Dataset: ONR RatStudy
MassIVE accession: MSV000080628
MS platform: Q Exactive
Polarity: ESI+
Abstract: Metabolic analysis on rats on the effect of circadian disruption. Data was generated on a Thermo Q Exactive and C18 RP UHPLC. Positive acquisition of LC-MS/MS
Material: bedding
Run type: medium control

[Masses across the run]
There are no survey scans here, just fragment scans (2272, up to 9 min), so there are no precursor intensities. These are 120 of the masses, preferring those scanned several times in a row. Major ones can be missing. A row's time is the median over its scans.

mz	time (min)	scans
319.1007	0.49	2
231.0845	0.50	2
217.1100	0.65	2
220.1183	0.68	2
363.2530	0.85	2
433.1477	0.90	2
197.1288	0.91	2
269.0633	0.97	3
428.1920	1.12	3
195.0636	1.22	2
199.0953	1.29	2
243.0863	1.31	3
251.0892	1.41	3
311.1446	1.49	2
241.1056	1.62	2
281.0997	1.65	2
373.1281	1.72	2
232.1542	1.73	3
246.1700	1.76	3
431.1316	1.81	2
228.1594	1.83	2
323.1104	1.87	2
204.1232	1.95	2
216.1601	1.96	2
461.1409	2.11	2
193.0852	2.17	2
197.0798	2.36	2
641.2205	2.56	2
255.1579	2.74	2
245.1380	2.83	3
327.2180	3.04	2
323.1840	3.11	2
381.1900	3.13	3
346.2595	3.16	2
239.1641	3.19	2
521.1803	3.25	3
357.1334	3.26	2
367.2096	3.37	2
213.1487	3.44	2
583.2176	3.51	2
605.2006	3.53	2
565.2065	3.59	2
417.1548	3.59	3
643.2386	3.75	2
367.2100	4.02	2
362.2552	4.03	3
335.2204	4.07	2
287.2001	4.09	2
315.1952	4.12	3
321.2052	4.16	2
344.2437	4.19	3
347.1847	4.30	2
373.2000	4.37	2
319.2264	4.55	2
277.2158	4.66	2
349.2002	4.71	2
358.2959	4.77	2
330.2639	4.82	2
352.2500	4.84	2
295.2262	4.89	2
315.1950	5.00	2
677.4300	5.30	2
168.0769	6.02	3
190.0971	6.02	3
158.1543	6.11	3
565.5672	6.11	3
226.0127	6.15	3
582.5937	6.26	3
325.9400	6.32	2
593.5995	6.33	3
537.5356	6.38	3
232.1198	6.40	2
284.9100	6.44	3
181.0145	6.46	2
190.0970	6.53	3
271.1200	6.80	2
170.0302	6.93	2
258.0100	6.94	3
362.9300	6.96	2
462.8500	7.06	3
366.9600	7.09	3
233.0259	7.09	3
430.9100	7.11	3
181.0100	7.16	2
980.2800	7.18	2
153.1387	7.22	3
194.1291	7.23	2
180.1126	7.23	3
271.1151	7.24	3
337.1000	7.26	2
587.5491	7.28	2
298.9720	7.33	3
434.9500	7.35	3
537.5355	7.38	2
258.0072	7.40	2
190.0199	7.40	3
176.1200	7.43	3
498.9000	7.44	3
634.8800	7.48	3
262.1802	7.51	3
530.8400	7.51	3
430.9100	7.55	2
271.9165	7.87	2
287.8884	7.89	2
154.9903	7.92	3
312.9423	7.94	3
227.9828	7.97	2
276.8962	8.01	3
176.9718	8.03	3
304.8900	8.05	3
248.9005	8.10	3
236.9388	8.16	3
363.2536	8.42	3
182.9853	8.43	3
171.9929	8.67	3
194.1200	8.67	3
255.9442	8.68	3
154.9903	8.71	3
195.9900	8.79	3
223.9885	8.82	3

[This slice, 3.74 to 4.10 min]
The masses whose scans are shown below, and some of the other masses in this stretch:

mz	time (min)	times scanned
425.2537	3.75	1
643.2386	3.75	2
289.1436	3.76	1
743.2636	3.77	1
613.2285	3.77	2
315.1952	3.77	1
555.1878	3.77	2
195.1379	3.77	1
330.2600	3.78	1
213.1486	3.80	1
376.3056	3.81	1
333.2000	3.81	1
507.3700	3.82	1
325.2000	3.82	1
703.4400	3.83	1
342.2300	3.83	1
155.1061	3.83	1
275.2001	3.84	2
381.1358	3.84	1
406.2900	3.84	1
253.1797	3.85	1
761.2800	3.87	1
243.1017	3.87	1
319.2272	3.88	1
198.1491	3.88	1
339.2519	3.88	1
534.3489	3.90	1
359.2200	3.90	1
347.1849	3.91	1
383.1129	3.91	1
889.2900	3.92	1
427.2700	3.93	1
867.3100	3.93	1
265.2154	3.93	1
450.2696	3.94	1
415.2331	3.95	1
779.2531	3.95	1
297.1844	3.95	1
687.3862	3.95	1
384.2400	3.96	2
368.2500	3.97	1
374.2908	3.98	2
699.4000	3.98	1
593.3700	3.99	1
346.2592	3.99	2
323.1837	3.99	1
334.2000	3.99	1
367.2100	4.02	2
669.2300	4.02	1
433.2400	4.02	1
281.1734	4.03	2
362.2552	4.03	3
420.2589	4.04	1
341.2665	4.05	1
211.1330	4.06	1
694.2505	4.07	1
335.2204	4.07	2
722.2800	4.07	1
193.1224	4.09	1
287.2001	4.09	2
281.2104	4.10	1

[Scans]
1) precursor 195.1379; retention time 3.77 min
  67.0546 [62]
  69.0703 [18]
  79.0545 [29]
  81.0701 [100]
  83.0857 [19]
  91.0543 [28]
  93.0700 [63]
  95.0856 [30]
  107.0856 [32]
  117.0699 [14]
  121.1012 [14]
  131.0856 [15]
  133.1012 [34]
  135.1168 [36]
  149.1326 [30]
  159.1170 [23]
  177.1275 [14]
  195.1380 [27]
Ion formula C12H19O2+; adduct and structure open. Confidence 1.00.
Annotated peaks:
67.0546 = C5H7+ (loss of C7H12O2)
69.0703 = C5H9+ (loss of C7H10O2)
79.0545 = C6H7+ (loss of C6H12O2)
81.0701 = C6H9+ (loss of C6H10O2)
83.0857 = C6H11+ (loss of C6H8O2)
91.0543 = C7H7+ (loss of C5H12O2)
93.0700 = C7H9+ (loss of C5H10O2)
95.0856 = C7H11+ (loss of C5H8O2)
107.0856 = C8H11+ (loss of C4H8O2)
117.0699 = C9H9+
121.1012 = C9H13+ (loss of C3H6O2)
131.0856 = C10H11+
133.1012 = C10H13+ (loss of C2H6O2)
135.1168 = C10H15+ (loss of C2H4O2)
149.1326 = C11H17+ (loss of CH2O2)
159.1170 = C12H15+ (loss of 2 H2O)
177.1275 = C12H17O+ (loss of H2O)
195.1380 = precursor

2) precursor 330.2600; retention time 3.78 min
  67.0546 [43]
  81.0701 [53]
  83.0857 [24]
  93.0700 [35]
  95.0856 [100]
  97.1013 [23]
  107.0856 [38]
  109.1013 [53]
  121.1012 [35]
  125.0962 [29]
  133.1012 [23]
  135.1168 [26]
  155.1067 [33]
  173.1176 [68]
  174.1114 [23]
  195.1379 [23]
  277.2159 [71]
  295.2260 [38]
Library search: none. No confident formula. Small ions: 121.1012 C9H13+, 109.1013 C8H13+, 107.0856 C8H11+, 97.1013 C7H13+, 95.0856 C7H11+, 93.0700 C7H9+, 83.0857 C6H11+, 81.0701 C6H9+, 67.0546 C5H7+.

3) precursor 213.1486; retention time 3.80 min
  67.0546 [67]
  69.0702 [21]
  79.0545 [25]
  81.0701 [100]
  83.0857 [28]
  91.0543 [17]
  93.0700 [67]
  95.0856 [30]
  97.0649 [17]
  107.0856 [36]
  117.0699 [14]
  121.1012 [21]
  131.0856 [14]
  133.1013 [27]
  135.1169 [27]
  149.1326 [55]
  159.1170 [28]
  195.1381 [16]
Ion formula C12H21O3+; adduct and structure open. Confidence 1.00.
Annotated peaks:
67.0546 = C5H7+ (loss of C7H14O3)
69.0702 = C5H9+ (loss of C7H12O3)
79.0545 = C6H7+ (loss of C6H14O3)
81.0701 = C6H9+ (loss of C6H12O3)
83.0857 = C6H11+ (loss of C6H10O3)
91.0543 = C7H7+
93.0700 = C7H9+ (loss of C5H12O3)
95.0856 = C7H11+ (loss of C5H10O3)
97.0649 = C6H9O+ (loss of C6H12O2)
107.0856 = C8H11+ (loss of C4H10O3)
117.0699 = C9H9+
121.1012 = C9H13+ (loss of C3H8O3)
131.0856 = C10H11+
133.1013 = C10H13+
135.1169 = C10H15+ (loss of C2H6O3)
149.1326 = C11H17+ (loss of CH2O2 + H2O)
159.1170 = C12H15+ (loss of 3 H2O)
195.1381 = C12H19O2+ (loss of H2O)

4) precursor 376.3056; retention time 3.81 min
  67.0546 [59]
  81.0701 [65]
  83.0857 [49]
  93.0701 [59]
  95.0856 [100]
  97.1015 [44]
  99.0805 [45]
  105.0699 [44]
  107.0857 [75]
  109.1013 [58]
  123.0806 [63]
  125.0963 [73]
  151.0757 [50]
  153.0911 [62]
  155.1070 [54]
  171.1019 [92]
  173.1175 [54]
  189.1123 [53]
Ion formula probably C20H42NO5+. Confidence 0.59.
Annotated peaks:
67.0546 = C5H7+
81.0701 = C6H9+
83.0857 = C6H11+
93.0701 = C7H9+
95.0856 = C7H11+
97.1015 = C7H13+
99.0805 = C6H11O+
105.0699 = C8H9+
107.0857 = C8H11+
109.1013 = C8H13+
123.0806 = C8H11O+
125.0963 = C8H13O+
151.0757 = C9H11O2+
153.0911 = C9H13O2+
155.1070 = C9H15O2+
171.1019 = C9H15O3+
173.1175 = C9H17O3+
189.1123 = C9H17O4+ (loss of C11H25NO)

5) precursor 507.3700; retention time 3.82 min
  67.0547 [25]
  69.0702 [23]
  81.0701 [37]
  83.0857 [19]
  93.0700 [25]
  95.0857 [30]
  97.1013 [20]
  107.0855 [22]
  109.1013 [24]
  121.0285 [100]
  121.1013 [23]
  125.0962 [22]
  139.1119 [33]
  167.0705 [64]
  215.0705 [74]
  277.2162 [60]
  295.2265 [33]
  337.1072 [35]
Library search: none. No confident formula. Small ions: 121.1013 C9H13+, 109.1013 C8H13+, 107.0855 C8H11+, 97.1013 C7H13+, 95.0857 C7H11+, 93.0700 C7H9+, 83.0857 C6H11+, 81.0701 C6H9+, 69.0702 C5H9+, 67.0547 C5H7+.

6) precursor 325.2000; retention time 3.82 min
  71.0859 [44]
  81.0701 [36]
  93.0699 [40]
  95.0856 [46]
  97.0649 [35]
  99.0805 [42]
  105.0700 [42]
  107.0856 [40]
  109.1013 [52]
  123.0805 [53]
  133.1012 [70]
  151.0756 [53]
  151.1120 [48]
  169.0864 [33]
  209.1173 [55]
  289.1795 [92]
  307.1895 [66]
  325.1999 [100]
Ion formula C18H29O5+; adduct and structure open. Confidence 0.98.
Annotated peaks:
71.0859 = C5H11+
81.0701 = C6H9+
93.0699 = C7H9+
95.0856 = C7H11+
97.0649 = C6H9O+
99.0805 = C6H11O+
105.0700 = C8H9+
107.0856 = C8H11+
109.1013 = C8H13+
123.0805 = C8H11O+
133.1012 = C10H13+ (loss of C8H16O5)
151.0756 = C9H11O2+ (loss of C9H18O3)
151.1120 = C10H15O+ (loss of C8H14O4)
169.0864 = C9H13O3+ (loss of C9H16O2)
209.1173 = C12H17O3+ (loss of C6H12O2)
289.1795 = C18H25O3+ (loss of 2 H2O)
307.1895 = C18H27O4+ (loss of H2O)
325.1999 = precursor

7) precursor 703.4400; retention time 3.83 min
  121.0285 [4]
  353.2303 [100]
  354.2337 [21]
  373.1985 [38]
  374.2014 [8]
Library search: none. Ranked ion formulas (unconfirmed): C33H68O13P+ 0.09.

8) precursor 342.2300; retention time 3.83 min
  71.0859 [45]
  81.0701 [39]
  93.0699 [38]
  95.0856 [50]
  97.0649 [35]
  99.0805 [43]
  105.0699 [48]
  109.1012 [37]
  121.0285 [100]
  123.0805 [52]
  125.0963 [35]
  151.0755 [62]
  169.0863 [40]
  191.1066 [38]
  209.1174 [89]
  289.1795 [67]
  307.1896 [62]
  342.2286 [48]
Ion formula C18H32NO5+; adduct and structure open. Confidence 1.00.
Annotated peaks:
71.0859 = C5H11+
81.0701 = C6H9+
93.0699 = C7H9+
95.0856 = C7H11+
97.0649 = C6H9O+
99.0805 = C6H11O+
105.0699 = C8H9+
109.1012 = C8H13+
121.0285 = C7H5O2+
123.0805 = C8H11O+
125.0963 = C8H13O+
151.0755 = C9H11O2+ (loss of C9H21NO3)
169.0863 = C9H13O3+ (loss of C9H19NO2)
209.1174 = C12H17O3+ (loss of C6H15NO2)
289.1795 = C18H25O3+ (loss of 2 H2O + NH3)
307.1896 = C18H27O4+ (loss of H2O + NH3)
342.2286 = precursor

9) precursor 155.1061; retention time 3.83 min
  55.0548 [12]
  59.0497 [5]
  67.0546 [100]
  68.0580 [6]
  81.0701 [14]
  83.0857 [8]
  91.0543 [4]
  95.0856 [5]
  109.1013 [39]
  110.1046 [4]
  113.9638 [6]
Ion formula C9H15O2+; adduct and structure open. Confidence 1.00.
Annotated peaks:
55.0548 = C4H7+ (loss of C5H8O2)
59.0497 = C3H7O+ (loss of C6H8O)
67.0546 = C5H7+ (loss of C4H8O2)
81.0701 = C6H9+ (loss of C3H6O2)
83.0857 = C6H11+ (loss of C3H4O2)
91.0543 = C7H7+
95.0856 = C7H11+ (loss of C2H4O2)
109.1013 = C8H13+ (loss of CH2O2)

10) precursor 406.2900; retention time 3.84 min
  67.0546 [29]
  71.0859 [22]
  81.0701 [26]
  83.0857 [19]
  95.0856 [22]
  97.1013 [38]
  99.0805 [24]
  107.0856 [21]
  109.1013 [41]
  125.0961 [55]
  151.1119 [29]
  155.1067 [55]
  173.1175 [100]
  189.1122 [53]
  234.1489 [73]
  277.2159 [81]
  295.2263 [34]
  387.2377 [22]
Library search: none. No confident formula. Small ions: 109.1013 C8H13+, 107.0856 C8H11+, 97.1013 C7H13+, 95.0856 C7H11+, 83.0857 C6H11+, 81.0701 C6H9+, 71.0859 C5H11+, 67.0546 C5H7+.

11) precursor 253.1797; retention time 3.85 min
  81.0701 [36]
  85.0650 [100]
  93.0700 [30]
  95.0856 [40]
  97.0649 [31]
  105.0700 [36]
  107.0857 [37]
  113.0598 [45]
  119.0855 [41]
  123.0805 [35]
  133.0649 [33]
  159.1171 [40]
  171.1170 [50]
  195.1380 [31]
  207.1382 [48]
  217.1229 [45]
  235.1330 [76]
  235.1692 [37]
C15H25O3+; most likely C15H24O3 as [M+H]+. No structure assigned. Confidence 0.84.
Annotated peaks:
81.0701 = C6H9+ (loss of C9H16O3)
85.0650 = C5H9O+ (loss of C10H16O2)
93.0700 = C7H9+ (loss of C8H16O3)
95.0856 = C7H11+ (loss of C8H14O3)
97.0649 = C6H9O+ (loss of C9H16O2)
105.0700 = C8H9+ (loss of C7H16O3)
107.0857 = C8H11+ (loss of C7H14O3)
113.0598 = C6H9O2+ (loss of C9H16O)
119.0855 = C9H11+ (loss of C6H14O3)
123.0805 = C8H11O+ (loss of C7H14O2)
133.0649 = C9H9O+
159.1171 = C12H15+
171.1170 = C13H15+
195.1380 = C12H19O2+ (loss of C3H6O)
207.1382 = C13H19O2+ (loss of C2H6O)
235.1692 = C15H23O2+ (loss of H2O)
Possible structures for C15H24O3 [M+H]+ (probability):
ilicic acid, C=C(C(=O)O)C1CCC2(C)CCCC(C)(O)C2C1 (0.07)
7-methylidene-10-oxo-4-propan-2-ylundec-5-enoic acid, C=C(C=CC(CCC(=O)O)C(C)C)CCC(C)=O (0.03)
none of these (0.90)

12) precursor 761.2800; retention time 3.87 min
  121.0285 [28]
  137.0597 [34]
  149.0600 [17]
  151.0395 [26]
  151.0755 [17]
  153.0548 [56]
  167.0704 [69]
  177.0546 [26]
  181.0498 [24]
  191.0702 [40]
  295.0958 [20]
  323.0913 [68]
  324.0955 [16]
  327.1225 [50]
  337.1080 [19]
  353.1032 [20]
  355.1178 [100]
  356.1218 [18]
C41H45O14+; most likely C41H44O14 as [M+H]+. No structure assigned. Confidence 0.77.
Annotated peaks:
121.0285 = C7H5O2+
137.0597 = C8H9O2+
149.0600 = C9H9O2+
151.0395 = C8H7O3+
151.0755 = C9H11O2+
153.0548 = C8H9O3+
167.0704 = C9H11O3+
177.0546 = C10H9O3+
181.0498 = C9H9O4+
191.0702 = C11H11O3+
295.0958 = C18H15O4+
323.0913 = C19H15O5+
327.1225 = C19H19O5+
337.1080 = C20H17O5+
353.1032 = C20H17O6+
355.1178 = C20H19O6+

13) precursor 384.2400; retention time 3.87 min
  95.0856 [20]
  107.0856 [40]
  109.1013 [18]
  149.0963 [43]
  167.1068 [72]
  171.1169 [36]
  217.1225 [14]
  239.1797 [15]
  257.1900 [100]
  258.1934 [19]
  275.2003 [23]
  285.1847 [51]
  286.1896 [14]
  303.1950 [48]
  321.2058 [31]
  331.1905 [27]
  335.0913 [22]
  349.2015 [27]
C20H34NO6+; most likely C20H30O6 as [M+NH4]+. No structure assigned. Confidence 0.88.
Annotated peaks:
95.0856 = C7H11+
107.0856 = C8H11+
109.1013 = C8H13+
149.0963 = C10H13O+
167.1068 = C10H15O2+
171.1169 = C13H15+
239.1797 = C18H23+
257.1900 = C18H25O+
275.2003 = C18H27O2+ (loss of C2H7NO4)
285.1847 = C19H25O2+
303.1950 = C19H27O3+
321.2058 = C19H29O4+ (loss of CH5NO2)
331.1905 = C20H27O4+ (loss of 2 H2O + NH3)
349.2015 = C20H29O5+ (loss of H2O + NH3)

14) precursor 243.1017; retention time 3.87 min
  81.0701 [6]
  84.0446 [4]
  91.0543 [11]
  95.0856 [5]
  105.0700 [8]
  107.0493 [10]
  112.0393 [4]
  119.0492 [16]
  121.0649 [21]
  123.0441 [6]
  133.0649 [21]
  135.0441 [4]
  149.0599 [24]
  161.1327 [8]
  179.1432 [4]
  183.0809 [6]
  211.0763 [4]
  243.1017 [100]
Ion formula C15H15O3+; adduct and structure open. Confidence 1.00. Class: Stilbenes.
Annotated peaks:
81.0701 = C6H9+ (loss of C9H6O3)
91.0543 = C7H7+ (loss of C8H8O3)
95.0856 = C7H11+ (loss of C8H4O3)
105.0700 = C8H9+ (loss of C7H6O3)
107.0493 = C7H7O+ (loss of C8H8O2)
119.0492 = C8H7O+ (loss of C7H8O2)
121.0649 = C8H9O+ (loss of C7H6O2)
123.0441 = C7H7O2+ (loss of C8H8O)
133.0649 = C9H9O+ (loss of C6H6O2)
135.0441 = C8H7O2+ (loss of C7H8O)
149.0599 = C9H9O2+ (loss of C6H6O)
183.0809 = C13H11O+ (loss of C2H4O2)
211.0763 = C14H11O2+ (loss of CH4O)
243.1017 = precursor

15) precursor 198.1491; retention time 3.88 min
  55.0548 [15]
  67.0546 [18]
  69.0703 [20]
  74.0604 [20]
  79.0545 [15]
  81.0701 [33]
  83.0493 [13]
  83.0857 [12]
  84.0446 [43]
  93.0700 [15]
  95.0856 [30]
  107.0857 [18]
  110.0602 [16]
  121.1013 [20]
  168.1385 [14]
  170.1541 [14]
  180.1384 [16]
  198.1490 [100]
Ion formula C11H20NO2+; adduct and structure open. Confidence 0.97.
Annotated peaks:
55.0548 = C4H7+ (loss of C7H13NO2)
67.0546 = C5H7+ (loss of C6H13NO2)
69.0703 = C5H9+ (loss of C6H11NO2)
74.0604 = C3H8NO+ (loss of C8H12O)
79.0545 = C6H7+ (loss of C5H13NO2)
81.0701 = C6H9+ (loss of C5H11NO2)
83.0493 = C5H7O+ (loss of C6H13NO)
83.0857 = C6H11+ (loss of C5H9NO2)
84.0446 = C4H6NO+ (loss of C7H14O)
93.0700 = C7H9+ (loss of C4H11NO2)
95.0856 = C7H11+ (loss of C4H9NO2)
107.0857 = C8H11+ (loss of C3H9NO2)
110.0602 = C6H8NO+ (loss of C5H12O)
121.1013 = C9H13+ (loss of C2H7NO2)
168.1385 = C10H18NO+ (loss of CH2O)
170.1541 = C10H20NO+ (loss of CO)
180.1384 = C11H18NO+ (loss of H2O)
198.1490 = precursor

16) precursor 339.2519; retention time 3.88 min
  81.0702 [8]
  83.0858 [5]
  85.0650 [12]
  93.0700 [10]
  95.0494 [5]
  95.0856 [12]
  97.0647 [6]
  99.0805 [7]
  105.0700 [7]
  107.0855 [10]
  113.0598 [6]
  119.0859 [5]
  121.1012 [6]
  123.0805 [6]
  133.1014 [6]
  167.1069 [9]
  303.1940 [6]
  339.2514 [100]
C20H35O4+; most likely C20H34O4 as [M+H]+. No structure assigned. Confidence 0.73.
Annotated peaks:
81.0702 = C6H9+
83.0858 = C6H11+
85.0650 = C5H9O+
93.0700 = C7H9+
95.0494 = C6H7O+
95.0856 = C7H11+
97.0647 = C6H9O+
99.0805 = C6H11O+
105.0700 = C8H9+
107.0855 = C8H11+
113.0598 = C6H9O2+
119.0859 = C9H11+
121.1012 = C9H13+
123.0805 = C8H11O+
133.1014 = C10H13+
167.1069 = C10H15O2+ (loss of C10H20O2)
339.2514 = precursor

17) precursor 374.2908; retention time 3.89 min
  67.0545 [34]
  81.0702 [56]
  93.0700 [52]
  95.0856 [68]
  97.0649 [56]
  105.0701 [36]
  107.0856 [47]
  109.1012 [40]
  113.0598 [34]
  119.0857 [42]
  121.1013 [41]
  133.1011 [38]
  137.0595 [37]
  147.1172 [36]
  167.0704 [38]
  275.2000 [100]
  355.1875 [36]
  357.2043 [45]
Ion formula probably C20H40NO5+. Confidence 0.86.
Annotated peaks:
67.0545 = C5H7+
81.0702 = C6H9+
93.0700 = C7H9+
95.0856 = C7H11+
97.0649 = C6H9O+
105.0701 = C8H9+
107.0856 = C8H11+
109.1012 = C8H13+
113.0598 = C6H9O2+
119.0857 = C9H11+
121.1013 = C9H13+
133.1011 = C10H13+
137.0595 = C8H9O2+
147.1172 = C11H15+
167.0704 = C9H11O3+
275.2000 = C18H27O2+

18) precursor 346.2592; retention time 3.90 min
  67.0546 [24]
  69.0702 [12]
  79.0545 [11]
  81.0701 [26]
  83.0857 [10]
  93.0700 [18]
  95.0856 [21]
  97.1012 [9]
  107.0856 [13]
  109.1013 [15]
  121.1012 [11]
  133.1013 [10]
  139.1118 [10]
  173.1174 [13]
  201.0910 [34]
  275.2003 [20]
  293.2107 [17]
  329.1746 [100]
C18H36NO5+; most likely C18H32O5 as [M+NH4]+. No structure assigned. This scan alone may not settle the call. Confidence 0.90.
Annotated peaks:
67.0546 = C5H7+
69.0702 = C5H9+
79.0545 = C6H7+
81.0701 = C6H9+
83.0857 = C6H11+
93.0700 = C7H9+
95.0856 = C7H11+
97.1012 = C7H13+
107.0856 = C8H11+
109.1013 = C8H13+
121.1012 = C9H13+
133.1013 = C10H13+
139.1118 = C9H15O+
173.1174 = C9H17O3+ (loss of C9H19NO2)
275.2003 = C18H27O2+
293.2107 = C18H29O3+ (loss of 2 H2O + NH3)

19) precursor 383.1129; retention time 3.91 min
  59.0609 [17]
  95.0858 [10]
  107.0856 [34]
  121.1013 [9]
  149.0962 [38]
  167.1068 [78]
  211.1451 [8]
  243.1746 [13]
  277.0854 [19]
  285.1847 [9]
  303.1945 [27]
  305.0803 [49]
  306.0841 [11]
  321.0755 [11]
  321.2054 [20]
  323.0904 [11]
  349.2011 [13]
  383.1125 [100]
C21H19O7+; most likely C21H18O7 as [M+H]+. No structure assigned.

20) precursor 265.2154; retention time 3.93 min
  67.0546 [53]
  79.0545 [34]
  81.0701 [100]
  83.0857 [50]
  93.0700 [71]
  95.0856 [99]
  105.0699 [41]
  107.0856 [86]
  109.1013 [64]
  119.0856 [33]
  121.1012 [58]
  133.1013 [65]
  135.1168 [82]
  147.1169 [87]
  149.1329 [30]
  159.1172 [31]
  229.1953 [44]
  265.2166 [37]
Ion formula C17H29O2+; adduct and structure open. Confidence 1.00.
Annotated peaks:
67.0546 = C5H7+ (loss of C12H22O2)
79.0545 = C6H7+ (loss of C11H22O2)
81.0701 = C6H9+ (loss of C11H20O2)
83.0857 = C6H11+ (loss of C11H18O2)
93.0700 = C7H9+ (loss of C10H20O2)
95.0856 = C7H11+ (loss of C10H18O2)
105.0699 = C8H9+ (loss of C9H20O2)
107.0856 = C8H11+ (loss of C9H18O2)
109.1013 = C8H13+ (loss of C9H16O2)
119.0856 = C9H11+ (loss of C8H18O2)
121.1012 = C9H13+ (loss of C8H16O2)
133.1013 = C10H13+ (loss of C7H16O2)
135.1168 = C10H15+ (loss of C7H14O2)
147.1169 = C11H15+ (loss of C6H14O2)
149.1329 = C11H17+ (loss of C6H12O2)
229.1953 = C17H25+ (loss of 2 H2O)
265.2166 = precursor

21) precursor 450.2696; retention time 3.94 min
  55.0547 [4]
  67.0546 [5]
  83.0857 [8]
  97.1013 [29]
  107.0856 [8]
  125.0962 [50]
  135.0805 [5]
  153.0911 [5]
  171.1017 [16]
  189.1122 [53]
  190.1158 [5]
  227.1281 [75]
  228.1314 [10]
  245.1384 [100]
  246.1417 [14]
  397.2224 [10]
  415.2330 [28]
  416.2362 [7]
Ion formula probably C21H40NO9+.
Annotated peaks:
55.0547 = C4H7+
67.0546 = C5H7+
83.0857 = C6H11+
97.1013 = C7H13+
107.0856 = C8H11+
125.0962 = C8H13O+
135.0805 = C9H11O+
153.0911 = C9H13O2+
171.1017 = C9H15O3+
189.1122 = C9H17O4+
227.1281 = C12H19O4+
245.1384 = C12H21O5+
397.2224 = C21H33O7+ (loss of 2 H2O + NH3)
415.2330 = C21H35O8+ (loss of H2O + NH3)

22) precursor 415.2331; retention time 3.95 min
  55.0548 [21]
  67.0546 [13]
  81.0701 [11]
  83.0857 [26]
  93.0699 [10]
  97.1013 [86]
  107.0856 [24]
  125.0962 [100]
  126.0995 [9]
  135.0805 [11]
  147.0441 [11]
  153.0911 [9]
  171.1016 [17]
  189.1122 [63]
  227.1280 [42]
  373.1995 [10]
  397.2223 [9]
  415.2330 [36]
Ion formula C21H35O8+; adduct and structure open. Confidence 0.94.
Annotated peaks:
55.0548 = C4H7+
67.0546 = C5H7+
81.0701 = C6H9+
83.0857 = C6H11+
93.0699 = C7H9+
97.1013 = C7H13+
107.0856 = C8H11+
125.0962 = C8H13O+
135.0805 = C9H11O+
147.0441 = C9H7O2+
153.0911 = C9H13O2+
171.1016 = C9H15O3+
189.1122 = C9H17O4+
227.1280 = C12H19O4+ (loss of C9H16O4)
397.2223 = C21H33O7+ (loss of H2O)
415.2330 = precursor

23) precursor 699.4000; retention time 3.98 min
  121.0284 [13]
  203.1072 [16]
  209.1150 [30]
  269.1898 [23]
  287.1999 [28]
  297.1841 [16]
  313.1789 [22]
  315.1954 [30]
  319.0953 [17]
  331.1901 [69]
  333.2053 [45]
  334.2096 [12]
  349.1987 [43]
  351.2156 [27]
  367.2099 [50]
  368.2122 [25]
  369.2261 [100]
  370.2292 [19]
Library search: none. No confident formula.

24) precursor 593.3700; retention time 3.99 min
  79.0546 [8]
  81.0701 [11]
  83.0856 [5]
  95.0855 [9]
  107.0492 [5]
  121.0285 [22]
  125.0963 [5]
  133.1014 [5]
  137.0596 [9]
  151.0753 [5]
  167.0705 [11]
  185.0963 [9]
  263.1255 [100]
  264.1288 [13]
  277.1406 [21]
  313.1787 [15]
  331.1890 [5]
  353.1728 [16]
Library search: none. No confident formula. Small ions: 133.1014 C10H13+, 95.0855 C7H11+, 83.0856 C6H11+, 81.0701 C6H9+, 79.0546 C6H7+.

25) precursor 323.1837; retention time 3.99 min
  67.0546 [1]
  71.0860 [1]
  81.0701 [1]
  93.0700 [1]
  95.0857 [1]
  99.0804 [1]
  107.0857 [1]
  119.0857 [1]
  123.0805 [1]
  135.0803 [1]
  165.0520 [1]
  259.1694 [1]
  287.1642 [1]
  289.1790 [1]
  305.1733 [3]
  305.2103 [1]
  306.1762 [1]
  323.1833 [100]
Ion formula probably C18H27O5+. Confidence 0.57.
Annotated peaks:
67.0546 = C5H7+
71.0860 = C5H11+
81.0701 = C6H9+
93.0700 = C7H9+
95.0857 = C7H11+
99.0804 = C6H11O+
107.0857 = C8H11+
119.0857 = C9H11+
123.0805 = C8H11O+
135.0803 = C9H11O+ (loss of C9H16O4)
259.1694 = C17H23O2+ (loss of CH2O2 + H2O)
287.1642 = C18H23O3+ (loss of 2 H2O)
305.1733 = C18H25O4+ (loss of H2O)
323.1833 = precursor

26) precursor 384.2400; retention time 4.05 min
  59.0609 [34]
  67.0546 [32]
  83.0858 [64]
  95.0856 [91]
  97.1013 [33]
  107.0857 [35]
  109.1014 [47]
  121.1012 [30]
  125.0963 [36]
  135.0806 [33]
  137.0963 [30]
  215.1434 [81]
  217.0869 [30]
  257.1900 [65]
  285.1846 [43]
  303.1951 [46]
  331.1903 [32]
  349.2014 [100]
Ion formula probably C20H34NO6+. This scan alone may not settle the call. Confidence 0.63.
Annotated peaks:
67.0546 = C5H7+
83.0858 = C6H11+
95.0856 = C7H11+
97.1013 = C7H13+
107.0857 = C8H11+
109.1014 = C8H13+
121.1012 = C9H13+
125.0963 = C8H13O+
135.0806 = C9H11O+
137.0963 = C9H13O+
257.1900 = C18H25O+
285.1846 = C19H25O2+
303.1951 = C19H27O3+
331.1903 = C20H27O4+ (loss of 2 H2O + NH3)
349.2014 = C20H29O5+ (loss of H2O + NH3)

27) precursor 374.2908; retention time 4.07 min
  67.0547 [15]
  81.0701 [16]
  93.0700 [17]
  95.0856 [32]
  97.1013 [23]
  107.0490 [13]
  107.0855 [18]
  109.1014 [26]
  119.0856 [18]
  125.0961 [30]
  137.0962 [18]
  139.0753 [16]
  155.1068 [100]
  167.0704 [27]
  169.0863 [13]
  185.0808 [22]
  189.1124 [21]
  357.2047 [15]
C20H40NO5+; most likely C20H36O5 as [M+NH4]+. No structure assigned. Confidence 0.76.
Annotated peaks:
67.0547 = C5H7+
81.0701 = C6H9+
93.0700 = C7H9+
95.0856 = C7H11+
97.1013 = C7H13+
107.0490 = C7H7O+
107.0855 = C8H11+
109.1014 = C8H13+
119.0856 = C9H11+
125.0961 = C8H13O+
137.0962 = C9H13O+
139.0753 = C8H11O2+
155.1068 = C9H15O2+
167.0704 = C9H11O3+
169.0863 = C9H13O3+
185.0808 = C9H13O4+
189.1124 = C9H17O4+ (loss of C11H23NO)

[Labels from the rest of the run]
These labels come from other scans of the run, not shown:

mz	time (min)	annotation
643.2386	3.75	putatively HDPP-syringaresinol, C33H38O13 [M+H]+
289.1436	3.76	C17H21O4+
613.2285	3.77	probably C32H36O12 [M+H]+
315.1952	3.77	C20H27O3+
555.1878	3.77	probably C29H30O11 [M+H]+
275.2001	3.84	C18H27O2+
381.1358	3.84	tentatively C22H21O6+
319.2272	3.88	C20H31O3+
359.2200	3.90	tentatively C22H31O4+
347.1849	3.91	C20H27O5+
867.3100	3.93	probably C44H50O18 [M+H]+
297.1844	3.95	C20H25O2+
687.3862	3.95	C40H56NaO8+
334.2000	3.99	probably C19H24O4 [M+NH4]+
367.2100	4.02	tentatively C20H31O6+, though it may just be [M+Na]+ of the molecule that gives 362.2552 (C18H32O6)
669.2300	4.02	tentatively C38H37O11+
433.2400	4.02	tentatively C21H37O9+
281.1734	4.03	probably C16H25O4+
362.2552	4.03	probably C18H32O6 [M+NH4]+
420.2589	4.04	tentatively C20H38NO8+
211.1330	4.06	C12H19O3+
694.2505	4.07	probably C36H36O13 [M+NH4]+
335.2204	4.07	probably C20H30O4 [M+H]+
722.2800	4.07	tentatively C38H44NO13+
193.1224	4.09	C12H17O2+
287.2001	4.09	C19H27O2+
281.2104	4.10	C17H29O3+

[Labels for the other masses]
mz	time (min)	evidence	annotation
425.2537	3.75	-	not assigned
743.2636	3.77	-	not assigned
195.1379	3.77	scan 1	C12H19O2+
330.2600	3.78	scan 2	not assigned
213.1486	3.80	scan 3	C12H21O3+
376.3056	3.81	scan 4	tentatively C20H42NO5+
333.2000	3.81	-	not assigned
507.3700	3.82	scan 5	not assigned
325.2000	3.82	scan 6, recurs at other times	C18H29O5+ (perhaps background, or a peak's tail)
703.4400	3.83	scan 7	not assigned
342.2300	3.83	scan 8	C18H32NO5+
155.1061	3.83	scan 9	C9H15O2+
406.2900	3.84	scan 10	not assigned
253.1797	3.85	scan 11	probably C15H24O3 [M+H]+
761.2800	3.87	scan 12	probably C41H44O14 [M+H]+
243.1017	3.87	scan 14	C15H15O3+
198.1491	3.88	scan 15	C11H20NO2+
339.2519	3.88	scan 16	probably C20H34O4 [M+H]+
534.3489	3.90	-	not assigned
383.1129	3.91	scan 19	probably C21H18O7 [M+H]+
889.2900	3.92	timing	probably [M+Na]+ of the molecule that gives 867.3100 (C44H50O18)
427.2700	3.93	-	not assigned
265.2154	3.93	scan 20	C17H29O2+
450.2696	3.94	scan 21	tentatively C21H40NO9+
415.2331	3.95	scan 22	C21H35O8+
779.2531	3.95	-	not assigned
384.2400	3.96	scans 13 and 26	probably C20H30O6 [M+NH4]+
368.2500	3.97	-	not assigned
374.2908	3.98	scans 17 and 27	probably C20H36O5 [M+NH4]+
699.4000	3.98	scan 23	not assigned
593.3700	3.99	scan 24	not assigned
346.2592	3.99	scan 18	probably C18H32O5 [M+NH4]+
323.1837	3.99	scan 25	tentatively C18H27O5+
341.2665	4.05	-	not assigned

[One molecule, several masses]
- At 3.93 min, 2 masses probably come from one molecule, C44H50O18: 867.3100 [M+H]+ and 889.2900 [M+Na]+.